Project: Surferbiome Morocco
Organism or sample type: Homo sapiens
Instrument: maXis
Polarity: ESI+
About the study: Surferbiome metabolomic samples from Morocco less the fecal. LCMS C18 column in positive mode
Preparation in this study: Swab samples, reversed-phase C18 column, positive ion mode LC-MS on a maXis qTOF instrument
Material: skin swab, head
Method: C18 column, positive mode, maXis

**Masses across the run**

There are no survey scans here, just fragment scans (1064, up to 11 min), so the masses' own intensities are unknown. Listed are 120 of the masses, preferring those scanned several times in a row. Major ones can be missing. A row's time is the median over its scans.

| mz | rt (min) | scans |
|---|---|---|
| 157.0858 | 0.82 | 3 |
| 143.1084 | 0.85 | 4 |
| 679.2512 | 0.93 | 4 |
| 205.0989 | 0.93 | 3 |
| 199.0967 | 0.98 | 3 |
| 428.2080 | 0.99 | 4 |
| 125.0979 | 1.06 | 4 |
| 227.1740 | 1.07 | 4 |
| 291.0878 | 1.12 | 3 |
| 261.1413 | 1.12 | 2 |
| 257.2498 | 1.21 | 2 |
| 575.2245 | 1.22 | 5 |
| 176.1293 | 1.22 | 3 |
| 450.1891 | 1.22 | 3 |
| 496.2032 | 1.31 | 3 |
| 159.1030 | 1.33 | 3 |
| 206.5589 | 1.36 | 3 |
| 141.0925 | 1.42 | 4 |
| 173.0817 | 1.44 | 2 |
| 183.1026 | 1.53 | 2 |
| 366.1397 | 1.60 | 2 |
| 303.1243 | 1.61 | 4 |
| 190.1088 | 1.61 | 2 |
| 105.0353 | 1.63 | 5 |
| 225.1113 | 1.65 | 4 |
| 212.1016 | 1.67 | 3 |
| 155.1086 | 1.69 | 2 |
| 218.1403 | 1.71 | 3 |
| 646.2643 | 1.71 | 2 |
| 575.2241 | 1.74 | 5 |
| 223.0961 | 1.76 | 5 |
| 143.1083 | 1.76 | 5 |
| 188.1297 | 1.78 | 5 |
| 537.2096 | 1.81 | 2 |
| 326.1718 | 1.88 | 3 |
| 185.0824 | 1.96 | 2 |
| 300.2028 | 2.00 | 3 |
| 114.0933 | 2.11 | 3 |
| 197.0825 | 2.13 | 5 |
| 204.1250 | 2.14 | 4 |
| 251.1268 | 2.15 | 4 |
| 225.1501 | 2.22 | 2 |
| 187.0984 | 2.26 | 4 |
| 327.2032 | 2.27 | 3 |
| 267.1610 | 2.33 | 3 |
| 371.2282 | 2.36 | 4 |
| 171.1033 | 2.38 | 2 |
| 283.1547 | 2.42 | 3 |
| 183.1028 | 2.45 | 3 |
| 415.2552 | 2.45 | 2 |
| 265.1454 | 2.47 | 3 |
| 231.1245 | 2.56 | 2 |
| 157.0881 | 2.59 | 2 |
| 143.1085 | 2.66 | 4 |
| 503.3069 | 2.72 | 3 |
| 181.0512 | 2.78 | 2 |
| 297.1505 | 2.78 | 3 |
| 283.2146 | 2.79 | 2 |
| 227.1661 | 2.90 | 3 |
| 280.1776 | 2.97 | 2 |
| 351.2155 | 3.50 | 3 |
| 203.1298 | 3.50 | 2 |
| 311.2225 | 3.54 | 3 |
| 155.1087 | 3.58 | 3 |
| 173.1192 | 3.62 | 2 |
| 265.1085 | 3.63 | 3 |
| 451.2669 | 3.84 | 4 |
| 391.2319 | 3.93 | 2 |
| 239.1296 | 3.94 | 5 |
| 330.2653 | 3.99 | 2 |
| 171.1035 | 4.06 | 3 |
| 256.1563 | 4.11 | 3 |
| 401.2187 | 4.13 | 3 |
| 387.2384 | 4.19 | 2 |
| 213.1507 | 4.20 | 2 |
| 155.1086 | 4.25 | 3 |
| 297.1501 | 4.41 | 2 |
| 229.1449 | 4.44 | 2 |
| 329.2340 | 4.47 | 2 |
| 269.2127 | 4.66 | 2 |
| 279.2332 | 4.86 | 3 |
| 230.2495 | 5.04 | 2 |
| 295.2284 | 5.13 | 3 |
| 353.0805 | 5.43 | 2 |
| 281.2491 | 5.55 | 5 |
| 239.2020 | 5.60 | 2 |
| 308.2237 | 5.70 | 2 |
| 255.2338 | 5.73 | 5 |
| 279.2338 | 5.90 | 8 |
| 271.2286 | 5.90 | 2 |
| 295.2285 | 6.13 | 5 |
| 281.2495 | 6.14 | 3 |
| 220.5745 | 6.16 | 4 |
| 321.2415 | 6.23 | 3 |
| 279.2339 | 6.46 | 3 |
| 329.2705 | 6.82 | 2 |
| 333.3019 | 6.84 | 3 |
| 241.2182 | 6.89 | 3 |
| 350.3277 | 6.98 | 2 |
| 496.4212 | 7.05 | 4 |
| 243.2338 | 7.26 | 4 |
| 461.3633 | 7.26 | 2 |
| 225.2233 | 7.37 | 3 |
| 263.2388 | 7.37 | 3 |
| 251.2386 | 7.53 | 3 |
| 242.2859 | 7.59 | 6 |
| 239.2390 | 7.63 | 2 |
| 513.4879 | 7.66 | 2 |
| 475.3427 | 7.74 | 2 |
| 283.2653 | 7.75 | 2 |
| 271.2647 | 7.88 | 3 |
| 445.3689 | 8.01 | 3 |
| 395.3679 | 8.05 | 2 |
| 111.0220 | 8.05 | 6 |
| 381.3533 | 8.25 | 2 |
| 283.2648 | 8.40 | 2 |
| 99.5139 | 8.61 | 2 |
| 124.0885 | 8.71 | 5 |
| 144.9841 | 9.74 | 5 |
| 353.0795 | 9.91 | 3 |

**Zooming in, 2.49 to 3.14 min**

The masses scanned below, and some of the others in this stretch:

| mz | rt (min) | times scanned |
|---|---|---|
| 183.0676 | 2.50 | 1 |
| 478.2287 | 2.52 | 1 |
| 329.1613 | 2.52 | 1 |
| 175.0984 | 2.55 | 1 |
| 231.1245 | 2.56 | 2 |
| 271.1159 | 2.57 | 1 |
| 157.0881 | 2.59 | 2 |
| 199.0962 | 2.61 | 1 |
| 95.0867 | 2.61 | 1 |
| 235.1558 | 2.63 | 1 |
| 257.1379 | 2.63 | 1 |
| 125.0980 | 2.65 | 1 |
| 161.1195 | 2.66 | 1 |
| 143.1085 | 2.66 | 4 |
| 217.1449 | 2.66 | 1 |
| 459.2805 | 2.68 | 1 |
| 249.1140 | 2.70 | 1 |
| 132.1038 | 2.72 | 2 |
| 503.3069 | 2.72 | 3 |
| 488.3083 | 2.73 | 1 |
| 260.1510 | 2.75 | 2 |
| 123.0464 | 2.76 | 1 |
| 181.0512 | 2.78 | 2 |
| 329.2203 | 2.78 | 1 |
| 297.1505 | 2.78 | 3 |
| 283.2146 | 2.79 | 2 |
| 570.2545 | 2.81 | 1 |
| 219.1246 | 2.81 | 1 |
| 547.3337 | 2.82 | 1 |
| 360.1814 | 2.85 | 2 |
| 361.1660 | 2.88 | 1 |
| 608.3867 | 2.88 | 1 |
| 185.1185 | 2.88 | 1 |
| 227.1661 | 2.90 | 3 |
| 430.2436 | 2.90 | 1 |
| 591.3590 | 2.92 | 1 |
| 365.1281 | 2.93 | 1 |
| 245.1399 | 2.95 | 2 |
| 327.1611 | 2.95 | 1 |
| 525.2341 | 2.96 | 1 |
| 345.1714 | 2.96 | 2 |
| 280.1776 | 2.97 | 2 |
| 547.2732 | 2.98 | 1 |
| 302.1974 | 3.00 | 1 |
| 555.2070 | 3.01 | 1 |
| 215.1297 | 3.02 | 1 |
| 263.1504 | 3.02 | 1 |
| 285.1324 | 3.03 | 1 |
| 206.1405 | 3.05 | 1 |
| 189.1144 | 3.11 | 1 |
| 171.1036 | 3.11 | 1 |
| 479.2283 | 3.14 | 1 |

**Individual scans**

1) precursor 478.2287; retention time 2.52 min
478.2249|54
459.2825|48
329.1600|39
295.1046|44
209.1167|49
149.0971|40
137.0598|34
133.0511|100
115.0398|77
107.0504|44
Formula: undetermined. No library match.

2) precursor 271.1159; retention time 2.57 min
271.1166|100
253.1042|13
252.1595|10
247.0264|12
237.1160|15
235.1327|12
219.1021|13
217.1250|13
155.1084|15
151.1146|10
Composition C11H20NaO6+; not identified further. Another ion of the same compound would help confirm this.

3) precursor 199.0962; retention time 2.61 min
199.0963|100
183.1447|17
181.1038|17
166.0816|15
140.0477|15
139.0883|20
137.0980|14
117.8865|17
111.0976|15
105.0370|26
Ion formula probably C10H15O4+. This scan alone may not settle the call. Some main peaks are unassigned, so the spectrum may be mixed.

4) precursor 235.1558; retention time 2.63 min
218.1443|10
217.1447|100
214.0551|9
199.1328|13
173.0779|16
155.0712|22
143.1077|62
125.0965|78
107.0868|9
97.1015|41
A weak lead: MG 8:0;O, C11H22O5, [M+H]+.
Annotated peaks:
217.1447 = C11H21O4+ (H2O lost)
199.1328 = C11H19O3+ (2 H2O lost)
155.0712 = C8H11O3+
143.1077 = C8H15O2+ (C3H8O3 lost)
125.0965 = C8H13O+
107.0868 = C8H11+
97.1015 = C7H13+

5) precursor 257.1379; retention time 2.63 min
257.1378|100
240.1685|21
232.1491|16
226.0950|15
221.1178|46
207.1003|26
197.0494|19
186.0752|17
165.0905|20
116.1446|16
Comes out with scan 4, and together they fit one molecule, C11H22O5, as [M+H]+ there and [M+Na]+ here. So this ion is probably C11H22NaO5+.

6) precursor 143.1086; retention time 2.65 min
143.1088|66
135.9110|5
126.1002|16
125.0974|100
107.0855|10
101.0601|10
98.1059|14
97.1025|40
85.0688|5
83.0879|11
Composition C8H15O2+; not identified further. Likely class: Lactones. May be an in-source fragment.
Annotated peaks:
143.1088 = precursor
125.0974 = C8H13O+ (H2O lost)
107.0855 = C8H11+ (2 H2O lost)
101.0601 = C5H9O2+ (C3H6 lost)
97.1025 = C7H13+ (CH2O2 lost)
83.0879 = C6H11+ (C2H4O2 lost)

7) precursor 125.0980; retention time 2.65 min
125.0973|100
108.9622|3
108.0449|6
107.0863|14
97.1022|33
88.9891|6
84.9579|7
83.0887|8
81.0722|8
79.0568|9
Composition C8H13O+; not identified further. This scan alone may not settle the call.
Chance of each structure for C8H12O [M+H]+:
2,5,5-trimethylcyclopent-2-en-1-one, CC1=CCC(C)(C)C1=O: 4%
2,3-Dimethyl-2-cyclohexen-1-one, CC1=C(C)C(=O)CCC1: 3%
3,5-dimethylhexa-2,4-dienal, CC(C)=CC(C)=CC=O: 3%
CC1=C(C=O)C(C)CC1 (in silico): 3%
none of these: 87%
Annotated peaks:
125.0973 = precursor
107.0863 = C8H11+ (H2O lost)
97.1022 = C7H13+ (CO lost)
81.0722 = C6H9+ (C2H4O lost)

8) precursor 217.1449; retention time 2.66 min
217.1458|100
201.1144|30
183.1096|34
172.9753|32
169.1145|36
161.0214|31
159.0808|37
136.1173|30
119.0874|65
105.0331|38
Ion formula probably C11H21O4+. This scan alone may not settle the call. Some main peaks are unassigned, so the spectrum may be mixed.

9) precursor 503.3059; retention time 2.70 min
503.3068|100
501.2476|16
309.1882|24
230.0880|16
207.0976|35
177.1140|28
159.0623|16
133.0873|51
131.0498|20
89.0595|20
Ion formula probably C22H47O12+. This scan alone may not settle the call.

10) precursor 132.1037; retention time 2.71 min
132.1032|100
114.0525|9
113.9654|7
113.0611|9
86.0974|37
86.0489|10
Likely formula C6H13NO2 ([M+H]+, ion C6H14NO2+).
Chance of each structure for C6H13NO2 [M+H]+:
Leucine, CC(C)CC(N)C(=O)O: 19%
Isoleucine, CCC(C)C(N)C(=O)O: 4%
none of these: 77%
Annotated peaks:
132.1032 = precursor
86.0974 = C5H12N+ (CH2O2 lost)

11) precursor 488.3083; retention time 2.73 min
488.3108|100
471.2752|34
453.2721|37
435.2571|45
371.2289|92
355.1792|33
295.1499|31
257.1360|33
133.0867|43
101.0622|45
Precursor loses H2O + NH3 to 453.2721. Low-mass fragments fit 101.0622 C5H9O2+. Formula: undetermined. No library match.

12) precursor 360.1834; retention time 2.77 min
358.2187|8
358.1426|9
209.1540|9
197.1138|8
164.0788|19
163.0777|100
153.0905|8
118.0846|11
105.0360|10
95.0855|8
Ion formula probably C20H26NO5+.
Annotated peaks:
209.1540 = C13H21O2+
163.0777 = C10H11O2+
105.0360 = C7H5O+
95.0855 = C7H11+

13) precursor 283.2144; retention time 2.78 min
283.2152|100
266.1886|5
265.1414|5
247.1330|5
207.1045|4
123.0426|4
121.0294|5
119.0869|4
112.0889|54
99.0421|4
Tentative formulas, best first: C14H27N4O2+ 0.77; C12H32N2O3P+ 0.22. Top candidate: [M+H]+ of C14H26N4O2. Assuming C14H27N4O2+: assigned ions: 266.1886 C14H24N3O2+, 121.0294 C7H5O2+, 119.0869 C9H11+, 112.0889 C5H10N3+. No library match.

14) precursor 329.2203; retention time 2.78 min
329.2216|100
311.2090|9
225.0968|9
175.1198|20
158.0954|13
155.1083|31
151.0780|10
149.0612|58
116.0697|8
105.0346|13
Likely formula C15H28N4O4 ([M+H]+, ion C15H29N4O4+). Likely class: Carboxylic acids and derivatives. This scan alone may not settle the call.
Chance of each structure for C15H28N4O4 [M+H]+:
CCCCCC(=O)CCC(=O)NC(CCCNC(=N)N)C(=O)O (in silico): 9%
CC(C)CCC(=O)CCC(=O)NC(CCCNC(=N)N)C(=O)O (in silico): 3%
none of these: 88%
Annotated peaks:
329.2216 = precursor
311.2090 = C15H27N4O3+ (H2O lost)
175.1198 = C6H15N4O2+
155.1083 = C9H15O2+
151.0780 = C9H11O2+
149.0612 = C9H9O2+
105.0346 = C7H5O+

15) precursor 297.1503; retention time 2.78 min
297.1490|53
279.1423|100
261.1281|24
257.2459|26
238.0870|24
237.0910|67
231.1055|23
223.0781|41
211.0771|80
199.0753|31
Composition C19H21O3+; not identified further.
Annotated peaks:
297.1490 = precursor
279.1423 = C19H19O2+ (H2O lost)
261.1281 = C19H17O+ (2 H2O lost)
237.0910 = C16H13O2+ (C3H8O lost)
231.1055 = C14H15O3+ (C5H6 lost)
223.0781 = C15H11O2+ (C4H10O lost)
211.0771 = C14H11O2+ (C5H10O lost)
199.0753 = C13H11O2+ (C6H10O lost)

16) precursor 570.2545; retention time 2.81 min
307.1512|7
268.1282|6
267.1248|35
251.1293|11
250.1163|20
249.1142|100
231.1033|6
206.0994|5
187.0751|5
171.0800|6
[M+NH4]+ of C27H36O12; a weak lead is Lyoniside, COc1cc(C2c3c(cc(OC)c(O)c3OC)CC(CO)C2COC2OCC(O)C(O)C2O)cc(OC)c1O or something close to it.
Chance of each structure for C27H36O12 [M+NH4]+:
Lyoniside, COc1cc(C2c3c(cc(OC)c(O)c3OC)CC(CO)C2COC2OCC(O)C(O)C2O)cc(OC)c1O: 21%
COc1cc(C2c3c(cc(OC)c(OC4OCC(O)C(O)C4O)c3OC)CC(CO)C2CO)cc(OC)c1O: 7%
none of these: 72%
Annotated peaks:
307.1512 = C24H19+
267.1248 = C14H19O5+
251.1293 = C14H19O4+
249.1142 = C14H17O4+
231.1033 = C14H15O3+
206.0994 = C15H12N+
187.0751 = C12H11O2+

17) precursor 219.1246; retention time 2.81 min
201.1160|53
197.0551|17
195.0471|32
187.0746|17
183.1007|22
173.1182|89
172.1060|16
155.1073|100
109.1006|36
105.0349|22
Ion formula probably C10H19O5+.

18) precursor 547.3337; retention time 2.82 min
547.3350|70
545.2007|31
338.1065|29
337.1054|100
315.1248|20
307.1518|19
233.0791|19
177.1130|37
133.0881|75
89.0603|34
Composition C24H51O13+; not identified further. This scan alone may not settle the call. Some main peaks are unassigned, so the spectrum may be mixed.

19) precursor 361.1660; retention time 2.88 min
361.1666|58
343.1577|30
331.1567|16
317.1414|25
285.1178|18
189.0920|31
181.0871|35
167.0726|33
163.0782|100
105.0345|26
Composition C20H25O6+; not identified further.
Annotated peaks:
361.1666 = precursor
343.1577 = C20H23O5+ (H2O lost)
331.1567 = C19H23O5+ (CH2O lost)
317.1414 = C18H21O5+ (C2H4O lost)
189.0920 = C12H13O2+
181.0871 = C10H13O3+
167.0726 = C9H11O3+
163.0782 = C10H11O2+
105.0345 = C7H5O+

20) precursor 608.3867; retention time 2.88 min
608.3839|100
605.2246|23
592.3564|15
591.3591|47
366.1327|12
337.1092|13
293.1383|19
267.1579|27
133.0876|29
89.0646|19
Ion formula probably C26H58NO14+. This scan alone may not settle the call.

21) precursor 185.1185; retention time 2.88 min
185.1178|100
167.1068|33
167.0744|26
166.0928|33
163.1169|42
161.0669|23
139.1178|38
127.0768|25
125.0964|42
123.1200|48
Ion formula probably C10H17O3+. Some main peaks are unassigned, so the spectrum may be mixed.

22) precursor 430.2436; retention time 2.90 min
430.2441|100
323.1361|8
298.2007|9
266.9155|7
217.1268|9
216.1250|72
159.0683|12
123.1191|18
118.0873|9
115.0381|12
[M+H]+ of C21H35NO8; best candidate, uncertain: COC(=O)CCC(=O)OCCN1C(C)(C)CC(OC(=O)CCC(=O)OC)CC1(C)C. This scan alone may not settle the call.
Chance of each structure for C21H35NO8 [M+H]+:
COC(=O)CCC(=O)OCCN1C(C)(C)CC(OC(=O)CCC(=O)OC)CC1(C)C: 62%
none of these: 38%
Annotated peaks:
430.2441 = precursor
298.2007 = C16H28NO4+
216.1250 = C10H18NO4+
123.1191 = C9H15+
118.0873 = C5H12NO2+

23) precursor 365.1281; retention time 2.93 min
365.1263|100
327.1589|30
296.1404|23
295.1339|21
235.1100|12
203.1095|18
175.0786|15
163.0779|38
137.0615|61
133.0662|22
Formula: undetermined. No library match.

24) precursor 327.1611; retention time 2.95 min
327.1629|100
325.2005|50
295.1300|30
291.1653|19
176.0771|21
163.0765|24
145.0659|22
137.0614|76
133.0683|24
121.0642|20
Composition C20H23O4+; not identified further.

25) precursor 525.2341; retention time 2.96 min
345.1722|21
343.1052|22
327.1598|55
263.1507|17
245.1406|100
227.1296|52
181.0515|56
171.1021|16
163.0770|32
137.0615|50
[M+H]+ of C26H36O11; a weak lead is Secoisolariciresinol monoglucoside, COc1cc(CC(CO)C(COC2OC(CO)C(O)C(O)C2O)Cc2ccc(O)c(OC)c2)ccc1O or something close to it.
Chance of each structure for C26H36O11 [M+H]+:
Secoisolariciresinol monoglucoside, COc1cc(CC(CO)C(COC2OC(CO)C(O)C(O)C2O)Cc2ccc(O)c(OC)c2)ccc1O: 27%
none of these: 73%
Annotated peaks:
345.1722 = C20H25O5+
343.1052 = C15H19O9+
327.1598 = C20H23O4+
263.1507 = C12H23O6+
245.1406 = C12H21O5+
227.1296 = C12H19O4+
181.0515 = C9H9O4+
171.1021 = C9H15O3+
163.0770 = C10H11O2+
137.0615 = C8H9O2+

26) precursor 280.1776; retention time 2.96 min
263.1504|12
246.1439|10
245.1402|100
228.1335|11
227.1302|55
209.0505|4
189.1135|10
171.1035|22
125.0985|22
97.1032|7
Tentative: MG 9:1;O2 (C12H22O6, [M+NH4]+). Only the carbons, unsaturation and extra oxygens of the chain are known.
Annotated peaks:
245.1402 = C12H21O5+ (H2O + NH3 lost)
227.1302 = C12H19O4+ (2 H2O + NH3 lost)
171.1035 = C9H15O3+
125.0985 = C8H13O+

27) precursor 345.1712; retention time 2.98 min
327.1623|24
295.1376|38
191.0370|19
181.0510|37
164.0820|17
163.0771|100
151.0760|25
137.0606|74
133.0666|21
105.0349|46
Composition C20H25O5+; not identified further.
Annotated peaks:
327.1623 = C20H23O4+ (H2O lost)
295.1376 = C19H19O3+
191.0370 = C10H7O4+
181.0510 = C9H9O4+
163.0771 = C10H11O2+
151.0760 = C9H11O2+
137.0606 = C8H9O2+
133.0666 = C9H9O+
105.0349 = C7H5O+

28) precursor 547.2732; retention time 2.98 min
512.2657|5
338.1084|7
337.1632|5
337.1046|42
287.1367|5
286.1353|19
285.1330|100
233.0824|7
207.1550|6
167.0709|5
Elutes with scan 26, and the two masses fit one molecule, C12H22O6, as [M+NH4]+ there and [2M+Na]+ here. A weak lead: MG 9:1;O2, C12H22O6, [2M+Na]+. Another ion of the same compound would help confirm this.
Annotated peaks:
337.1632 = C16H26NaO6+

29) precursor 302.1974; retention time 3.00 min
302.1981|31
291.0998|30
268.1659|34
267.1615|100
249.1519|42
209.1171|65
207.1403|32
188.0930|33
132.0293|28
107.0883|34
Ion formula probably C15H28NO5+.
Annotated peaks:
302.1981 = precursor
267.1615 = C15H23O4+ (H2O + NH3 lost)
249.1519 = C15H21O3+ (2 H2O + NH3 lost)
209.1171 = C12H17O3+
207.1403 = C13H19O2+
188.0930 = C8H14NO4+
132.0293 = C4H6NO4+

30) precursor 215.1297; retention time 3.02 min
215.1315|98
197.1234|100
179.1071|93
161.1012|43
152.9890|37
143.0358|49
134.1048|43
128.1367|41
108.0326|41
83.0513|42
Ion formula probably C11H19O4+. Some main peaks are unassigned, so the spectrum may be mixed.

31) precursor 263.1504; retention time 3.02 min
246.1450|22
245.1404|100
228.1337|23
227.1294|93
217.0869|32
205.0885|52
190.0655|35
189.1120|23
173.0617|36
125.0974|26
Appears at about the same time as scan 26, and the two masses fit one molecule, C12H22O6, as [M+NH4]+ there and [M+H]+ here. The ion is then C12H23O6+.

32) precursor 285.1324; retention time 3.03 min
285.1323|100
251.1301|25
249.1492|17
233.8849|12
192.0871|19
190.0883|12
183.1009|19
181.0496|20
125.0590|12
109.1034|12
Elutes with scan 26, and the two masses fit one molecule, C12H22O6, as [M+NH4]+ there and [M+Na]+ here. That would make the ion C12H22NaO6+.

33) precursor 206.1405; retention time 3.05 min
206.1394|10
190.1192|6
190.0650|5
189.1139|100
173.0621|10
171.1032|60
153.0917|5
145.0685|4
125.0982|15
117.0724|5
Likely Azelaic acid, O=C(O)CCCCCCCC(=O)O (C9H16O4, [M+NH4]+). Likely class: Fatty Acyls.
Chance of each structure for C9H16O4 [M+NH4]+:
Azelaic acid, O=C(O)CCCCCCCC(=O)O: 83%
none of these: 17%
Annotated peaks:
206.1394 = precursor
189.1139 = C9H17O4+ (NH3 lost)
171.1032 = C9H15O3+ (H2O + NH3 lost)
153.0917 = C9H13O2+ (2 H2O + NH3 lost)
125.0982 = C8H13O+
117.0724 = C9H9+

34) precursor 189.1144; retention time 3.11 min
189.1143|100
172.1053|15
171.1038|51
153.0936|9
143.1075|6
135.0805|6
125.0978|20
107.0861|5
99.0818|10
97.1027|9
Appears at about the same time as scan 33, and together they fit one molecule, C9H16O4, as [M+NH4]+ there and [M+H]+ here. That would make the ion C9H17O4+.
Annotated peaks:
189.1143 = precursor
171.1038 = C9H15O3+ (H2O lost)
153.0936 = C9H13O2+ (2 H2O lost)
143.1075 = C8H15O2+ (CH2O2 lost)
135.0805 = C9H11O+ (3 H2O lost)
125.0978 = C8H13O+ (CH2O2 + H2O lost)
107.0861 = C8H11+
99.0818 = C6H11O+ (C3H6O3 lost)
97.1027 = C7H13+ (C2H4O4 lost)

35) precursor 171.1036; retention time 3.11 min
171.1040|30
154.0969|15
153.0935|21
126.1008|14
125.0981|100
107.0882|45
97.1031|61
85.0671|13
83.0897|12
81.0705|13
Elutes with scan 33, and the two masses fit one molecule, C9H16O4, as [M+NH4]+ there and [M+H-H2O]+ here. So this ion is probably C9H15O3+.
Annotated peaks:
171.1040 = precursor
153.0935 = C9H13O2+ (H2O lost)
125.0981 = C8H13O+ (CH2O2 lost)
107.0882 = C8H11+ (CH2O2 + H2O lost)
97.1031 = C7H13+ (C2H2O3 lost)
85.0671 = C5H9O+ (C4H6O2 lost)
81.0705 = C6H9+ (C3H6O3 lost)

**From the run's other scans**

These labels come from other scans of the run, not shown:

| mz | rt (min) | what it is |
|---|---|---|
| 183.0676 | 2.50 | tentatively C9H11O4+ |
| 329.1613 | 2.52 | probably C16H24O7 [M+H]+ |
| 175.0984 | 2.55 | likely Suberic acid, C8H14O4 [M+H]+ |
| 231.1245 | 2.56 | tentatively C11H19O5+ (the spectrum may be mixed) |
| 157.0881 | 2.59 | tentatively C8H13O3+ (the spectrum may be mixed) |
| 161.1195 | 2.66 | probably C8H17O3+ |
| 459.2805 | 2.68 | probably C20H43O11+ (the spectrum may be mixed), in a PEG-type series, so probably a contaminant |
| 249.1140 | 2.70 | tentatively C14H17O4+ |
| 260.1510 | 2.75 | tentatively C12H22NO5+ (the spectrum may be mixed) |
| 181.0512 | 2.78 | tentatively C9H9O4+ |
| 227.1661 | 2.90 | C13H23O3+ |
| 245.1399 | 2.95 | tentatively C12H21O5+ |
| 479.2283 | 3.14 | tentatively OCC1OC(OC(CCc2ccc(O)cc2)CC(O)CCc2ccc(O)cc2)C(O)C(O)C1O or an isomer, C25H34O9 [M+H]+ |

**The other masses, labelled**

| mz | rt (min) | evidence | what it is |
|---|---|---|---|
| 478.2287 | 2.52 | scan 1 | unassigned |
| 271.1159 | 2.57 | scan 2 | probably C11H20NaO6+ |
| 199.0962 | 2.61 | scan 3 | tentatively C10H15O4+ (the spectrum may be mixed) |
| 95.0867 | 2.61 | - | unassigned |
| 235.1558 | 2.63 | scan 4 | tentatively MG 8:0;O, C11H22O5 [M+H]+ |
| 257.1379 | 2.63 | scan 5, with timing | probably [M+Na]+ of the molecule that gives 235.1558 (tentatively MG 8:0;O) |
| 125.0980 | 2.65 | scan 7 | probably C8H13O+ |
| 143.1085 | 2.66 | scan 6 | C8H15O2+ |
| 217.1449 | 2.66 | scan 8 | tentatively C11H21O4+ (the spectrum may be mixed) |
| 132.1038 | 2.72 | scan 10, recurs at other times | probably C6H13NO2 [M+H]+ (perhaps background, or a peak's tail) |
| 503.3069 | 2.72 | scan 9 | tentatively C22H47O12+, in a PEG-type series, so probably a contaminant |
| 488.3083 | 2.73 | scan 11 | unassigned |
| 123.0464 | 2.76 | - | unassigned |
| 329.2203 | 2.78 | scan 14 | probably C15H28N4O4 [M+H]+ |
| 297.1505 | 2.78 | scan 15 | C19H21O3+ |
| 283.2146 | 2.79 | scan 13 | unassigned |
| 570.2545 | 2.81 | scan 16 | tentatively Lyoniside or an isomer, C27H36O12 [M+NH4]+ |
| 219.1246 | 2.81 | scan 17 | tentatively C10H19O5+ |
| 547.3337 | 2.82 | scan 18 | probably C24H51O13+ (the spectrum may be mixed), in a PEG-type series, so probably a contaminant |
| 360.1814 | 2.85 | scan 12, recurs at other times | tentatively C20H26NO5+ (perhaps background, or a peak's tail) |
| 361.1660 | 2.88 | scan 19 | C20H25O6+ |
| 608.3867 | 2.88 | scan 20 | tentatively C26H58NO14+ |
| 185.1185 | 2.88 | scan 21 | tentatively C10H17O3+ (the spectrum may be mixed) |
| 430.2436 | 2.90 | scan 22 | tentatively COC(=O)CCC(=O)OCCN1C(C)(C)CC(OC(=O)CCC(=O)OC)CC1(C)C, C21H35NO8 [M+H]+, usually a lab contaminant |
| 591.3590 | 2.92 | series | probably an ethoxylated polymer, in a series 44.026 Da apart in neutral mass |
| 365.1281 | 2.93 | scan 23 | unassigned |
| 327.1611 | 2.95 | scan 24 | probably C20H23O4+ |
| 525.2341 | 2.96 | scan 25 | tentatively Secoisolariciresinol monoglucoside or an isomer, C26H36O11 [M+H]+ |
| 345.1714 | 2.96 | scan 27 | C20H25O5+ |
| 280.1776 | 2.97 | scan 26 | tentatively MG 9:1;O2 or an isomer, C12H22O6 [M+NH4]+ |
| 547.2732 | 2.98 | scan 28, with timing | probably [2M+Na]+ of the molecule that gives 280.1776 (tentatively MG 9:1;O2 or an isomer) |
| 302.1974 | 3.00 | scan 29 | tentatively C15H28NO5+ |
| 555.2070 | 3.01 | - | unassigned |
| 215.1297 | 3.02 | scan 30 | tentatively C11H19O4+ (the spectrum may be mixed) |
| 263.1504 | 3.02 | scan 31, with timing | probably [M+H]+ of the molecule that gives 280.1776 (tentatively MG 9:1;O2 or an isomer) |
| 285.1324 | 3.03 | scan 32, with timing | probably [M+Na]+ of the molecule that gives 280.1776 (tentatively MG 9:1;O2 or an isomer) |
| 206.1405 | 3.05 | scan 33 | likely Azelaic acid, C9H16O4 [M+NH4]+ |
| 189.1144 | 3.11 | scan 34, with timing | probably [M+H]+ of the molecule that gives 206.1405 (likely Azelaic acid) |
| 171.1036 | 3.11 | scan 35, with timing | probably [M+H-H2O]+ of the molecule that gives 206.1405 (likely Azelaic acid) |

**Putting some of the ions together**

- At 2.63 min, 2 masses probably come from one molecule, tentatively MG 8:0;O (C11H22O5): 235.1558 [M+H]+ and 257.1379 [M+Na]+.
- At 2.97 min, 4 masses probably come from one molecule, tentatively MG 9:1;O2 or an isomer (C12H22O6): 280.1776 [M+NH4]+, 263.1504 [M+H]+, 285.1324 [M+Na]+ and 547.2732 [2M+Na]+.
- At 3.05 min, 3 masses probably come from one molecule, likely Azelaic acid (C9H16O4): 206.1405 [M+NH4]+, 189.1144 [M+H]+ and 171.1036 [M+H-H2O]+.